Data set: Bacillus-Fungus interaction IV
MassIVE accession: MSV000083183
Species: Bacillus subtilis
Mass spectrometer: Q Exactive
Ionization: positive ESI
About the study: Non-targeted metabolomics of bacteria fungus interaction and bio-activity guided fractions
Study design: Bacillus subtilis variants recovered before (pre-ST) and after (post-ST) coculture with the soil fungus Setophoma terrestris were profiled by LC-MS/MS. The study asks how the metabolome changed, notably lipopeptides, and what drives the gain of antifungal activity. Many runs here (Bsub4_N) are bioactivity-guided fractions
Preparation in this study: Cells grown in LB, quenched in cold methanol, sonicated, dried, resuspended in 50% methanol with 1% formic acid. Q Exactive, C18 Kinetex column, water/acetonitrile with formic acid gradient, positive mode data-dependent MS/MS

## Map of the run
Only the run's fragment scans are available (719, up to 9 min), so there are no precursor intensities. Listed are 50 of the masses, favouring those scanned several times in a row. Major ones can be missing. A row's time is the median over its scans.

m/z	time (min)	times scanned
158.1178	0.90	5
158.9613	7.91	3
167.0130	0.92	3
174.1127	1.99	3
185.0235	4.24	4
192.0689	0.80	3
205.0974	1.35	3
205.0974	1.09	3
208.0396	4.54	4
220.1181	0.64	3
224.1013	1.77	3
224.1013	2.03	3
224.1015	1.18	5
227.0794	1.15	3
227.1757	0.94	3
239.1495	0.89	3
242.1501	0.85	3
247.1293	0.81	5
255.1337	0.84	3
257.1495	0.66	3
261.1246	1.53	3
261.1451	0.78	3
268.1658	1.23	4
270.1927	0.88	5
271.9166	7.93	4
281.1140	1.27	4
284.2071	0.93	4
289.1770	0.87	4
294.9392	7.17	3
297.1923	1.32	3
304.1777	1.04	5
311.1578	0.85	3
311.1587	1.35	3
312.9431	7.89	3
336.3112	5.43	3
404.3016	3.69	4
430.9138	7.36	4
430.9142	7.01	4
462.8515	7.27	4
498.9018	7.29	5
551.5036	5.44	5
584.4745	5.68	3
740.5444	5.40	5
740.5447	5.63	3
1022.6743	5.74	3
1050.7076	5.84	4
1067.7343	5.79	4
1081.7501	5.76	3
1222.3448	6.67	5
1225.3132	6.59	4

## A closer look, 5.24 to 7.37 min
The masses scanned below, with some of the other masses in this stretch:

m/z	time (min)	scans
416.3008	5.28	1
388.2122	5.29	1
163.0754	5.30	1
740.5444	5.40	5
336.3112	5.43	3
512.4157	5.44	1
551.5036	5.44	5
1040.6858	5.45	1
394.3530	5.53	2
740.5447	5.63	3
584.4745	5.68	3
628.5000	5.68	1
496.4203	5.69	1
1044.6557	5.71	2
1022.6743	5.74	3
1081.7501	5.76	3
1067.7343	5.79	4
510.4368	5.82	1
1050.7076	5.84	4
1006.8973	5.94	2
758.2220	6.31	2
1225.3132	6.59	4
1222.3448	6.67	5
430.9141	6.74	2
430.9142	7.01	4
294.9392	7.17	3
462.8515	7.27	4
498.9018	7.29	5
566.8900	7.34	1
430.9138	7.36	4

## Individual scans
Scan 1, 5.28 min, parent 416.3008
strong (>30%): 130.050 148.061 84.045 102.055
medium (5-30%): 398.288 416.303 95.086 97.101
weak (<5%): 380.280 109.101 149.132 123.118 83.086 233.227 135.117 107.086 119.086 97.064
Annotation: Assigned ions: 148.061 C5H10NO4+, 130.050 C5H8NO3+, 102.055 C4H8NO2+, 97.101 C7H13+, 95.086 C7H11+, 84.045 C4H6NO+. Ion C22H42NO6+, likely [M+H]+ of C22H41NO6; structure open.
Candidates for C22H41NO6 [M+H]+, with the chance of each: 0.19 CCCCCCCCCCCCCCC(O)CC(=O)NC(CCC(=O)O)C(=O)O (in silico) | 0.81 not listed

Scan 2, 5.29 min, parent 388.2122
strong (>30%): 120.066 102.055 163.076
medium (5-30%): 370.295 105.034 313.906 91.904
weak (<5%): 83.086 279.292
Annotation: Fragments: 163.076 C10H11O2+, 120.066 C4H10NO3+, 102.055 C4H8NO2+. Best ion formula, uncertain: C22H30NO5+.

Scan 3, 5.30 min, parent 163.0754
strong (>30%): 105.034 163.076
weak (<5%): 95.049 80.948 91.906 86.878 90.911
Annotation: Ion C10H11O2+, likely [M+H]+ of C10H10O2; structure open.

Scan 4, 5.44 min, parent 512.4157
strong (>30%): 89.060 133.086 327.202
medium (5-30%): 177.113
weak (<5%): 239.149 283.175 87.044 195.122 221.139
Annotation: Fragments: 133.086 C6H13O3+, 89.060 C4H9O2+. Ion C26H58NO8+, likely [M+NH4]+ of C26H54O8; structure open.

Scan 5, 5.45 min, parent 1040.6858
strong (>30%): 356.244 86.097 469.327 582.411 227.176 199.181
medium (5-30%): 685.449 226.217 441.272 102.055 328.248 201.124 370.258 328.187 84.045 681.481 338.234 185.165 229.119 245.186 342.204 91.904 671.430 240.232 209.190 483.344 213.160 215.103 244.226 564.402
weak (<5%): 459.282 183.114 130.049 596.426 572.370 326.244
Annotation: Peaks explained: 227.176 C12H23N2O2+, 226.217 C14H28NO+, 199.181 C11H23N2O+, 86.097 C5H12N+. The ion is C52H94N7O14+.

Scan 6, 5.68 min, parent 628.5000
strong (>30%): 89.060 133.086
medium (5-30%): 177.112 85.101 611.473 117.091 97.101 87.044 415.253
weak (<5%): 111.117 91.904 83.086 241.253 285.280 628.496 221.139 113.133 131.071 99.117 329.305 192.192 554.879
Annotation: Peaks explained: 177.112 C8H17O4+, 133.086 C6H13O3+, 89.060 C4H9O2+, 85.101 C6H13+. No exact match. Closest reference: Polidocanol, CCCCCCCCCCCCOCCOCCOCCOCCOCCOCCOCCOCCOCCO ([M+NH4]+ 600.4681), shifted by +28.0313 (+C2H4). So [M+NH4]+ of C32H66O10. Probably C2H4 more (chain two carbons longer, or two methyls); the site is not known. The link is tentative.

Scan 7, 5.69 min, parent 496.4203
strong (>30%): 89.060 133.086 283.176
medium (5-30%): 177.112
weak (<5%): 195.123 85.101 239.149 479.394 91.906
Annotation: Peaks explained: 283.176 C12H27O7+, 195.123 C8H19O5+, 85.101 C6H13+. Ion C26H58NO7+, likely [M+NH4]+ of C26H54O7; structure open. Class: Organooxygen compounds.

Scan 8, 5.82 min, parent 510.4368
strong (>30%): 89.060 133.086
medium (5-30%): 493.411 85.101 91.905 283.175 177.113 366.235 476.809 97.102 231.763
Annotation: Peaks explained: 493.411 C27H57O7+, 283.175 C12H27O7+, 97.102 C7H13+, 85.101 C6H13+. Ion C27H60NO7+, likely [M+NH4]+ of C27H56O7; structure open. Class: Organooxygen compounds.
Candidates for C27H56O7 [M+NH4]+, with the chance of each: 0.50 CCCCCCCCCCCCCCCOCCOCCOCCOCCOCCOCCO | 0.50 not listed

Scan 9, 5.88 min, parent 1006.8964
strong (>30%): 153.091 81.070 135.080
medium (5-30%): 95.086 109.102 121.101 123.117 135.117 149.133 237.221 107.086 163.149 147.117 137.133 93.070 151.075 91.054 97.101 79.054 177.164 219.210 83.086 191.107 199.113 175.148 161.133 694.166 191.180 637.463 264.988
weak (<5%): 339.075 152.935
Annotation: Low-mass fragments fit 123.117 C9H15+, 121.101 C9H13+, 109.102 C8H13+, 95.086 C7H11+, 81.070 C6H9+. Formula: undetermined. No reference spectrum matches.

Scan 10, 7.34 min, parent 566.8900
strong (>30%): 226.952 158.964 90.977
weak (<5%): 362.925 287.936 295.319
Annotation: Likely salt cluster ion.

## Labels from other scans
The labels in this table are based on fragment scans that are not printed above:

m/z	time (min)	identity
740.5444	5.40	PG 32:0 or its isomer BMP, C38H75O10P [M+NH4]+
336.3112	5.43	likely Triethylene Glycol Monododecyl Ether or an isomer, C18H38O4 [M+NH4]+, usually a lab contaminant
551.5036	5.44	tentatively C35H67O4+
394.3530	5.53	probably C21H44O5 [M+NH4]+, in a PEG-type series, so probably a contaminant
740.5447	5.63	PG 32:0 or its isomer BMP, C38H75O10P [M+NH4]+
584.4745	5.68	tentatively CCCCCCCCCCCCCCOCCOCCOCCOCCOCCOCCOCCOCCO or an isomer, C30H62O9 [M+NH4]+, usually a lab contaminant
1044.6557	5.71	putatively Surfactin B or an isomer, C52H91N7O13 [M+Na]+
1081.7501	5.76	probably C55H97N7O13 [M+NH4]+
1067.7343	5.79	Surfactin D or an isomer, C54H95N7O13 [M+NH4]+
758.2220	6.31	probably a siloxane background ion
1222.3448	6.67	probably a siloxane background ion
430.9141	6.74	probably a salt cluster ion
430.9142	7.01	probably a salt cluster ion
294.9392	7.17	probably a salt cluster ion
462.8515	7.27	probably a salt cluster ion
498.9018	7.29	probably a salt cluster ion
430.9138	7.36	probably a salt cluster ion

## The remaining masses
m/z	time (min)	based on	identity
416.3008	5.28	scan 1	probably C22H41NO6 [M+H]+
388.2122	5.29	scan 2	tentatively C22H30NO5+
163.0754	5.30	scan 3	probably C10H10O2 [M+H]+
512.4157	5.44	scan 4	probably C26H54O8 [M+NH4]+, in a PEG-type series, so probably a contaminant
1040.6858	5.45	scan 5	C52H94N7O14+
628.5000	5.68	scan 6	probably C32H66O10 [M+NH4]+, in a PEG-type series, so probably a contaminant
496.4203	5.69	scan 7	probably C26H54O7 [M+NH4]+, in a PEG-type series, so probably a contaminant
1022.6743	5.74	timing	probably [M+H]+ of the molecule that gives 1044.6557 (putatively Surfactin B or an isomer)
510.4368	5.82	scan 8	probably C27H56O7 [M+NH4]+
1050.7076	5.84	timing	probably [M+H]+ of the molecule that gives 1067.7343 (Surfactin D or an isomer)
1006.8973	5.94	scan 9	unknown
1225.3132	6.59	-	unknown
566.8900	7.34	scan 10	probably a salt cluster ion

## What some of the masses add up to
- At 5.71 min, 2 masses probably come from one molecule, putatively Surfactin B or an isomer (C52H91N7O13): 1044.6557 [M+Na]+ and 1022.6743 [M+H]+.
- At 5.79 min, 2 masses probably come from one molecule, Surfactin D or an isomer (C54H95N7O13): 1067.7343 [M+NH4]+ and 1050.7076 [M+H]+.